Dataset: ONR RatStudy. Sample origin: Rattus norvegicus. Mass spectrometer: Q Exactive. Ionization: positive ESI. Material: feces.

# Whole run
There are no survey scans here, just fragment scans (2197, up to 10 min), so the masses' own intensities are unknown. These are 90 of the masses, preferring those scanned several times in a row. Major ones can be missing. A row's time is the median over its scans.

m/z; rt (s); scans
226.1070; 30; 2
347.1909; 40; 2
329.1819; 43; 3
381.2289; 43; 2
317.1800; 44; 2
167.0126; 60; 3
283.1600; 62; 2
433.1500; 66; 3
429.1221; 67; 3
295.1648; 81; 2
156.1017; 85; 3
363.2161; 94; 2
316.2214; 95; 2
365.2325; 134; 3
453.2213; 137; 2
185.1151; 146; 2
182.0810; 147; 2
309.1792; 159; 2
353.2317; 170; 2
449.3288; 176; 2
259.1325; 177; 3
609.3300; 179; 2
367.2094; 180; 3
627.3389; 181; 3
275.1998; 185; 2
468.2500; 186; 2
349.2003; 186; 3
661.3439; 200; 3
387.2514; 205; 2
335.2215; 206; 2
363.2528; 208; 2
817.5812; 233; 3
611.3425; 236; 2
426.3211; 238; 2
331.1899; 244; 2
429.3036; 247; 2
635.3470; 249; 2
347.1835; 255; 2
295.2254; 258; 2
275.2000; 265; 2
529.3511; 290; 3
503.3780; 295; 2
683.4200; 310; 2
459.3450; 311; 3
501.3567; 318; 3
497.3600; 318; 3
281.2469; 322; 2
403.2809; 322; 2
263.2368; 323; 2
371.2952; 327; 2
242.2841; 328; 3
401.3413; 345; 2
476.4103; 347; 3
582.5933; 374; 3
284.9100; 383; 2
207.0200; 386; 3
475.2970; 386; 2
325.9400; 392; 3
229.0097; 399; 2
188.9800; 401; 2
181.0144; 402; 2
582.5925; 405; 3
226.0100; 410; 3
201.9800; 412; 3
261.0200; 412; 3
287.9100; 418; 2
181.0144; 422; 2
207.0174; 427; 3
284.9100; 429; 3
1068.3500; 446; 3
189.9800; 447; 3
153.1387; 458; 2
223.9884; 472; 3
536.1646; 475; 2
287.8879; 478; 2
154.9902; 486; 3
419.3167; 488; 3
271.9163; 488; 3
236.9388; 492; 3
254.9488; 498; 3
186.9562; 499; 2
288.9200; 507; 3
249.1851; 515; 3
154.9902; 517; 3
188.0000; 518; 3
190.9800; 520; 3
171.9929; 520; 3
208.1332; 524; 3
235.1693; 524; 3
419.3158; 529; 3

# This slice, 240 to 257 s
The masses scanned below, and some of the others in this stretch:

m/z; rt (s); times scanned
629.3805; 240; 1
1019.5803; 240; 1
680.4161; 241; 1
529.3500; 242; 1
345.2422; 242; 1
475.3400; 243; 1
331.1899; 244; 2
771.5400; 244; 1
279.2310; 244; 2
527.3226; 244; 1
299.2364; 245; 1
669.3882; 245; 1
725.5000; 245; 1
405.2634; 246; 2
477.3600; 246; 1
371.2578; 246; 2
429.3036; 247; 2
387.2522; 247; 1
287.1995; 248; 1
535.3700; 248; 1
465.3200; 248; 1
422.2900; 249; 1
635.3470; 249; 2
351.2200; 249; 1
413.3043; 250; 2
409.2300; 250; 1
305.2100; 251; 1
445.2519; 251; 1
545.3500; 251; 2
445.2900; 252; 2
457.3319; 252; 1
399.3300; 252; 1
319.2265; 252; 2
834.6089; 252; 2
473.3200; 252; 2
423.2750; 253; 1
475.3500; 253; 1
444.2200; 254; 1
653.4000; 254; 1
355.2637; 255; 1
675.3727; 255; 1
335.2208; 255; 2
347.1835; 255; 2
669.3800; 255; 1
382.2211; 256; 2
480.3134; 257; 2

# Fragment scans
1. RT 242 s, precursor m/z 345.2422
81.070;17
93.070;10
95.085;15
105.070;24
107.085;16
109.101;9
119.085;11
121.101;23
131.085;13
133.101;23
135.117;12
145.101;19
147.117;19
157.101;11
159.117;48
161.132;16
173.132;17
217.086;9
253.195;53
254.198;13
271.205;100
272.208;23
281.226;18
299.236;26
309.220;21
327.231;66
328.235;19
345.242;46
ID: The ion is C22H33O3+.
Fragment ions:
345.242 C22H33O3+ precursor
327.231 C22H31O2+
309.220 C22H29O+
299.236 C21H31O+
281.226 C21H29+
271.205 C19H27O+
253.195 C19H25+
217.086 C13H13O3+
173.132 C13H17+
161.132 C12H17+
159.117 C12H15+
157.101 C12H13+
147.117 C11H15+
145.101 C11H13+
135.117 C10H15+
131.085 C10H11+
119.085 C9H11+
109.101 C8H13+
107.085 C8H11+
105.070 C8H9+
95.085 C7H11+
93.070 C7H9+
81.070 C6H9+

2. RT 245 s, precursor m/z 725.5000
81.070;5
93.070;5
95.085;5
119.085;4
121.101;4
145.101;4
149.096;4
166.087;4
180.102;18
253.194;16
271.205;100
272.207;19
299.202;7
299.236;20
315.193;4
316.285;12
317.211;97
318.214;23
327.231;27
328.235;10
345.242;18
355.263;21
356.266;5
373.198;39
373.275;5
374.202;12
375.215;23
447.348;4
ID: Best ion formula, uncertain: C44H69O8+.
Fragment ions:
447.348 C28H47O4+
375.215 C22H31O5+
373.275 C24H37O3+
355.263 C24H35O2+
345.242 C22H33O3+
327.231 C22H31O2+
317.211 C20H29O3+
299.236 C21H31O+
299.202 C20H27O2+
271.205 C19H27O+
253.194 C19H25+
95.085 C7H11+
93.070 C7H9+
81.070 C6H9+

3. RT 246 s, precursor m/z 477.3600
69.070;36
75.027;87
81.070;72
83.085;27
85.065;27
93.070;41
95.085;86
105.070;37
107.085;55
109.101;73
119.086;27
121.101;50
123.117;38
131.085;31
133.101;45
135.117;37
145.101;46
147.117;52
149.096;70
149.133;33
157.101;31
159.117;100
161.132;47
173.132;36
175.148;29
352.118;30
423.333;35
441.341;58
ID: By mass alone: 173.132 C13H17+, 161.132 C12H17+, 159.117 C12H15+, 157.101 C12H13+, 149.133 C11H17+, 147.117 C11H15+, 145.101 C11H13+, 135.117 C10H15+, 131.085 C10H11+, 123.117 C9H15+, 119.086 C9H11+, 109.101 C8H13+, 107.085 C8H11+, 105.070 C8H9+, 95.085 C7H11+, 93.070 C7H9+, 83.085 C6H11+, 81.070 C6H9+, 69.070 C5H9+. Formula candidates: C26H53O5S+, score 0.32.

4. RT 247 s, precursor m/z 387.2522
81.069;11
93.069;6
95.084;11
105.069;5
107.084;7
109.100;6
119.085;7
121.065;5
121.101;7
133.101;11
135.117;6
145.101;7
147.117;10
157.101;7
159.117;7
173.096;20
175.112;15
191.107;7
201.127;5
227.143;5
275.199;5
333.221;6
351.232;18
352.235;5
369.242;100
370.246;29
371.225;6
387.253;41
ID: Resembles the [M+H-2H2O]+ spectrum of Muricholic acid (CC(CCC(=O)O)C1CCC2C3C(O)C(O)C4CC(O)CCC4(C)C3CCC12C, m/z 373.2737); the precursor differs by +O -H2. Ion formula C24H35O4+. The link is tentative.
Fragment ions:
387.253 C24H35O4+ precursor
369.242 C24H33O3+
351.232 C24H31O2+
333.221 C24H29O+
227.143 C16H19O+
201.127 C14H17O+
191.107 C12H15O2+
175.112 C12H15O+
173.096 C12H13O+
159.117 C12H15+
157.101 C12H13+
147.117 C11H15+
145.101 C11H13+
135.117 C10H15+
121.065 C8H9O+
119.085 C9H11+

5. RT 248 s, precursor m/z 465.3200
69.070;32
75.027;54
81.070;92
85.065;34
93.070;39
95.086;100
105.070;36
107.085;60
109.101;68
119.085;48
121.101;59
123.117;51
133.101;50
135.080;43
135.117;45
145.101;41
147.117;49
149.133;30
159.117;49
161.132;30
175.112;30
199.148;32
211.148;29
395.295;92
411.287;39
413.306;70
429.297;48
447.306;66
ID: Best ion formula, uncertain: C27H45O6+.
Fragment ions:
211.148 C16H19+
199.148 C15H19+
175.112 C12H15O+
161.132 C12H17+
159.117 C12H15+
149.133 C11H17+
147.117 C11H15+
145.101 C11H13+
135.117 C10H15+
135.080 C9H11O+
123.117 C9H15+
119.085 C9H11+
109.101 C8H13+
107.085 C8H11+
105.070 C8H9+
95.086 C7H11+
93.070 C7H9+
85.065 C5H9O+
81.070 C6H9+
69.070 C5H9+

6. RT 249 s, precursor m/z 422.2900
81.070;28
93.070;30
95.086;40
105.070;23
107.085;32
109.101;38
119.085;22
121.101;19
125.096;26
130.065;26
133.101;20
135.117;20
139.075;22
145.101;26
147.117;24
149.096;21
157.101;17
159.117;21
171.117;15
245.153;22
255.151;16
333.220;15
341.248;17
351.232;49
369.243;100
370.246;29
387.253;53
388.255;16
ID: The ion is C24H40NO5+. Class: Steroids and steroid derivatives. A better scan would help confirm this.
Fragment ions:
387.253 C24H35O4+
369.243 C24H33O3+
351.232 C24H31O2+
341.248 C23H33O2+
333.220 C24H29O+
245.153 C16H21O2+
171.117 C13H15+
159.117 C12H15+
157.101 C12H13+
149.096 C10H13O+
147.117 C11H15+
145.101 C11H13+
139.075 C8H11O2+
135.117 C10H15+
125.096 C8H13O+
119.085 C9H11+
109.101 C8H13+
107.085 C8H11+
105.070 C8H9+
95.086 C7H11+
93.070 C7H9+
81.070 C6H9+

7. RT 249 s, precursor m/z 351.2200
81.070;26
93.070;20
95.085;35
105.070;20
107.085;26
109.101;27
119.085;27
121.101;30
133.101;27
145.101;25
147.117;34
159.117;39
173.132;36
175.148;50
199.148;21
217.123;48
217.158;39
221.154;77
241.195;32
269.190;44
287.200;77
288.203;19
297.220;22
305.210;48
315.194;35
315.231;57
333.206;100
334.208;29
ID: By mass alone: 173.132 C13H17+, 159.117 C12H15+, 147.117 C11H15+, 145.101 C11H13+, 119.085 C9H11+, 109.101 C8H13+, 107.085 C8H11+, 105.070 C8H9+, 95.085 C7H11+, 93.070 C7H9+, 81.070 C6H9+.

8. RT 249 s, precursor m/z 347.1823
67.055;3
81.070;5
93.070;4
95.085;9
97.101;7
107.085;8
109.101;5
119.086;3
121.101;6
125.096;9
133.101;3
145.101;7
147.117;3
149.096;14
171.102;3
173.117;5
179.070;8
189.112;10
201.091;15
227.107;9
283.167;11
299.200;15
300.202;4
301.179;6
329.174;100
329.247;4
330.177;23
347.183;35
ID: Best ion formula, uncertain: C18H28NaO5+. Another ion of the same compound would help confirm this.
Fragment ions:
347.183 C18H28NaO5+ precursor
329.174 C18H26NaO4+
301.179 C17H26NaO3+
283.167 C17H24NaO2+
227.107 C15H15O2+
189.112 C9H17O4+
179.070 C10H11O3+
173.117 C9H17O3+
149.096 C10H13O+
145.101 C11H13+
125.096 C8H13O+
109.101 C8H13+
107.085 C8H11+
97.101 C7H13+
95.085 C7H11+
81.070 C6H9+

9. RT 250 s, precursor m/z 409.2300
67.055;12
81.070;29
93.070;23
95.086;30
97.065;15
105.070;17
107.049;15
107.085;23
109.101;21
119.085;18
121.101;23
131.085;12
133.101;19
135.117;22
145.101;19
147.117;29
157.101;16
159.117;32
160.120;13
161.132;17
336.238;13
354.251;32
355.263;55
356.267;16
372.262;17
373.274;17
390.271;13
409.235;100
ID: By mass alone: 161.132 C12H17+, 159.117 C12H15+, 157.101 C12H13+, 147.117 C11H15+, 145.101 C11H13+, 135.117 C10H15+, 131.085 C10H11+, 119.085 C9H11+, 109.101 C8H13+, 107.085 C8H11+, 105.070 C8H9+, 95.086 C7H11+, 93.070 C7H9+, 81.070 C6H9+, 67.055 C5H7+.

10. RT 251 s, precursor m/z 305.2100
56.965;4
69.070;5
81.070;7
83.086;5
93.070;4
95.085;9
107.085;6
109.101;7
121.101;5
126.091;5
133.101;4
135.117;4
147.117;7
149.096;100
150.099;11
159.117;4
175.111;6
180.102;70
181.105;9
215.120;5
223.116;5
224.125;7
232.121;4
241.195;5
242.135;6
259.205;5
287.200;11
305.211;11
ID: Best ion formula, uncertain: C19H29O3+. A better scan would help confirm this.
Fragment ions:
305.211 C19H29O3+ precursor
287.200 C19H27O2+
259.205 C18H27O+
241.195 C18H25+
175.111 C12H15O+
149.096 C10H13O+
147.117 C11H15+
109.101 C8H13+
107.085 C8H11+
95.085 C7H11+
93.070 C7H9+
83.086 C6H11+
81.070 C6H9+
69.070 C5H9+

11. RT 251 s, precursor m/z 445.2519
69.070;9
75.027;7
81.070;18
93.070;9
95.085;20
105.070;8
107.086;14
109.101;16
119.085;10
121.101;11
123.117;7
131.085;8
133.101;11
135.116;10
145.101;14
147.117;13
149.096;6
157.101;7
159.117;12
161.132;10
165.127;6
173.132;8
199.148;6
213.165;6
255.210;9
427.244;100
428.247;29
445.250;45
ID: Ion C24H38NaO6+, likely [M+Na]+ of C24H38O6; structure open.
Fragment ions:
427.244 C24H36NaO5+
255.210 C19H27+
213.165 C16H21+
199.148 C15H19+
173.132 C13H17+
165.127 C11H17O+
161.132 C12H17+
159.117 C12H15+
157.101 C12H13+
149.096 C10H13O+
147.117 C11H15+
145.101 C11H13+
135.116 C10H15+
131.085 C10H11+
123.117 C9H15+
119.085 C9H11+
109.101 C8H13+
107.086 C8H11+
105.070 C8H9+
95.085 C7H11+
93.070 C7H9+
81.070 C6H9+
69.070 C5H9+

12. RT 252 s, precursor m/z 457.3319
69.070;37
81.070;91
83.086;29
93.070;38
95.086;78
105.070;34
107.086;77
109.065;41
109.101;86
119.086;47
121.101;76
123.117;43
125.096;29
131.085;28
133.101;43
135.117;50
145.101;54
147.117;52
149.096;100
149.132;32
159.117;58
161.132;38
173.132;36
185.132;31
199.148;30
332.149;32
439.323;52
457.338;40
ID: Best ion formula, uncertain: C29H45O4+. Another ion of the same compound would help confirm this.
Fragment ions:
199.148 C15H19+
185.132 C14H17+
173.132 C13H17+
161.132 C12H17+
159.117 C12H15+
149.132 C11H17+
149.096 C10H13O+
147.117 C11H15+
145.101 C11H13+
135.117 C10H15+
131.085 C10H11+
125.096 C8H13O+
123.117 C9H15+
119.086 C9H11+
109.101 C8H13+
109.065 C7H9O+
107.086 C8H11+
105.070 C8H9+
95.086 C7H11+
93.070 C7H9+
83.086 C6H11+
81.070 C6H9+
69.070 C5H9+

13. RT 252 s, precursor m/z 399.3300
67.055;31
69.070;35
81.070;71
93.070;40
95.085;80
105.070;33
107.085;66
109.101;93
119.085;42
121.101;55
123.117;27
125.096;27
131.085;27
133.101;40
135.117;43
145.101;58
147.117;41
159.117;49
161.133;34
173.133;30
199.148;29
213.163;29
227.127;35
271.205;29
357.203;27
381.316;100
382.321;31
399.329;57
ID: By mass alone: 173.133 C13H17+, 161.133 C12H17+, 159.117 C12H15+, 147.117 C11H15+, 145.101 C11H13+, 135.117 C10H15+, 131.085 C10H11+, 123.117 C9H15+, 119.085 C9H11+, 109.101 C8H13+, 107.085 C8H11+, 105.070 C8H9+, 95.085 C7H11+, 93.070 C7H9+, 81.070 C6H9+, 69.070 C5H9+, 67.055 C5H7+. Formula candidates: C24H47O2S+, score 0.22.

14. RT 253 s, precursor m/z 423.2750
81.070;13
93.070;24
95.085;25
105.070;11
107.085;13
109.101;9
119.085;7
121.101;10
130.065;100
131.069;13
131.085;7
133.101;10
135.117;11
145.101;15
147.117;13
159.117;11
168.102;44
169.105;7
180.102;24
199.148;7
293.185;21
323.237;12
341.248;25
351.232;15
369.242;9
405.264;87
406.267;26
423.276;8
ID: Ion C24H39O6+, likely [M+H]+ of C24H38O6; structure open. A better scan would help confirm this.
Fragment ions:
423.276 C24H39O6+ precursor
405.264 C24H37O5+
369.242 C24H33O3+
351.232 C24H31O2+
341.248 C23H33O2+
323.237 C23H31O+
199.148 C15H19+
159.117 C12H15+
147.117 C11H15+
145.101 C11H13+
135.117 C10H15+
131.085 C10H11+
119.085 C9H11+
109.101 C8H13+
107.085 C8H11+
105.070 C8H9+
95.085 C7H11+
93.070 C7H9+
81.070 C6H9+

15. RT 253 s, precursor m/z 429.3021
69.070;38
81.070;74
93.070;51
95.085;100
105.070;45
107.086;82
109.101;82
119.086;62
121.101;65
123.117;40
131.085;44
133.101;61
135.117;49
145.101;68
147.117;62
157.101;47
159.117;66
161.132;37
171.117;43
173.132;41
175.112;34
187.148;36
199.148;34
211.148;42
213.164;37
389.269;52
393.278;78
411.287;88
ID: Level 3: related to the [M+H]+ ion of 9-acetyl-17-hydroxy-10,14-dimethyl-20-oxahexacyclo[11.9.0.0<2,10>.0<4,9>.0<14, 19>.0<19,21>]docosane, CC(=O)C12CCCCC1CC1C3CC4OC45CC(O)CCC5(C)C3CCC12C, with +C2H2O (+42.0106 Da). Ion C27H41O4+, neutral C27H40O4. The scaffold is a hypothesis.
Fragment ions:
411.287 C27H39O3+
393.278 C27H37O2+
213.164 C16H21+
211.148 C16H19+
199.148 C15H19+
187.148 C14H19+
175.112 C12H15O+
173.132 C13H17+
171.117 C13H15+
161.132 C12H17+
159.117 C12H15+
157.101 C12H13+
147.117 C11H15+
145.101 C11H13+
135.117 C10H15+
131.085 C10H11+
119.086 C9H11+
109.101 C8H13+
107.086 C8H11+
105.070 C8H9+
95.085 C7H11+
93.070 C7H9+
81.070 C6H9+

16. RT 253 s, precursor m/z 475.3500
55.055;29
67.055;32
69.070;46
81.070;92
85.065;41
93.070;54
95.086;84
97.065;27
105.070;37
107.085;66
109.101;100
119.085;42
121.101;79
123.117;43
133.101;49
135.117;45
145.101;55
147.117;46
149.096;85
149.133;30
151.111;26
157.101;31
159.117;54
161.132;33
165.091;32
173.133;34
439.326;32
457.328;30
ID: By mass alone: 173.133 C13H17+, 161.132 C12H17+, 159.117 C12H15+, 157.101 C12H13+, 149.133 C11H17+, 147.117 C11H15+, 145.101 C11H13+, 135.117 C10H15+, 123.117 C9H15+, 119.085 C9H11+, 109.101 C8H13+, 107.085 C8H11+, 105.070 C8H9+, 95.086 C7H11+, 93.070 C7H9+, 81.070 C6H9+, 69.070 C5H9+, 67.055 C5H7+, 55.055 C4H7+. Formula candidates: C28H47N2O4+, score 0.12; C23H47N4O6+, score 0.10.

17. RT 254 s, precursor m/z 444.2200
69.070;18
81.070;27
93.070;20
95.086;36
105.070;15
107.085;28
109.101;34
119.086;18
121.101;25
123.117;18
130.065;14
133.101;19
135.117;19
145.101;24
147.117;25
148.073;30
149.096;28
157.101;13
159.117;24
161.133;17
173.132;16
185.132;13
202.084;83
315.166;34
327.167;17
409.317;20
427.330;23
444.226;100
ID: By mass alone: 173.132 C13H17+, 161.133 C12H17+, 159.117 C12H15+, 157.101 C12H13+, 147.117 C11H15+, 145.101 C11H13+, 135.117 C10H15+, 130.065 C9H8N+, 123.117 C9H15+, 119.086 C9H11+, 109.101 C8H13+, 107.085 C8H11+, 105.070 C8H9+, 95.086 C7H11+, 93.070 C7H9+, 81.070 C6H9+, 69.070 C5H9+. Commonly read as 130.065 (indole methylene), though other structures fit. Formula candidates: C21H34NO9+, score 0.15.

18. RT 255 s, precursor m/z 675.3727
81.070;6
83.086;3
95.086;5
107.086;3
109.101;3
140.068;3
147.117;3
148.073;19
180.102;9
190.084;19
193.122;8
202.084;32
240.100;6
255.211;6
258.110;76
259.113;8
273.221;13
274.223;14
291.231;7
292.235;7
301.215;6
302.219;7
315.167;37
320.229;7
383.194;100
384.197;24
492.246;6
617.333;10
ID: By mass alone: 95.086 C7H11+, 81.070 C6H9+.

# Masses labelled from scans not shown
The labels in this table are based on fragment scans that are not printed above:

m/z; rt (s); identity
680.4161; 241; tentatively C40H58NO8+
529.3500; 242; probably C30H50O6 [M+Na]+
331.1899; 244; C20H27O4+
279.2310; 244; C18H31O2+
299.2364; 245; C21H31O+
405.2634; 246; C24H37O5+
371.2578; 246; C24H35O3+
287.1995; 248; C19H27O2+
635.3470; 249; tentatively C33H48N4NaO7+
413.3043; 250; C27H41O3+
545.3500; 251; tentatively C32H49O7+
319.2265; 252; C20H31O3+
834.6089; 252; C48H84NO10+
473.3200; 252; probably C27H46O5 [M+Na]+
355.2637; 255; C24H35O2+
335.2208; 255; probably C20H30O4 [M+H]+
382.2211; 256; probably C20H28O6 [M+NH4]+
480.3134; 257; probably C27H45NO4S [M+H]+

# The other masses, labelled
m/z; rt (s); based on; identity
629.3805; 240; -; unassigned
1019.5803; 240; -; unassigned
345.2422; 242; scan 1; C22H33O3+
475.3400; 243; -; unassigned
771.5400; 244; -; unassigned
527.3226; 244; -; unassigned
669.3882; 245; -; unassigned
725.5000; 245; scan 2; tentatively C44H69O8+
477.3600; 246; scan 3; unassigned
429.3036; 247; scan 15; probably C27H40O4 [M+H]+
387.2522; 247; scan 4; C24H35O4+
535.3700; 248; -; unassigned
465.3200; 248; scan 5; tentatively C27H45O6+
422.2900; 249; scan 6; probably C24H40NO5+
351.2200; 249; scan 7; unassigned
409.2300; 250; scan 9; unassigned
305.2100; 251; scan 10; tentatively C19H29O3+
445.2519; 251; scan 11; probably C24H38O6 [M+Na]+
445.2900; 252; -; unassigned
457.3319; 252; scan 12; tentatively C29H45O4+
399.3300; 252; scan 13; unassigned
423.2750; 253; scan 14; probably C24H38O6 [M+H]+
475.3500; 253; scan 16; unassigned
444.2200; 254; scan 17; unassigned
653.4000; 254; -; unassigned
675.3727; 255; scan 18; unassigned
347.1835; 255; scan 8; tentatively C18H28NaO5+
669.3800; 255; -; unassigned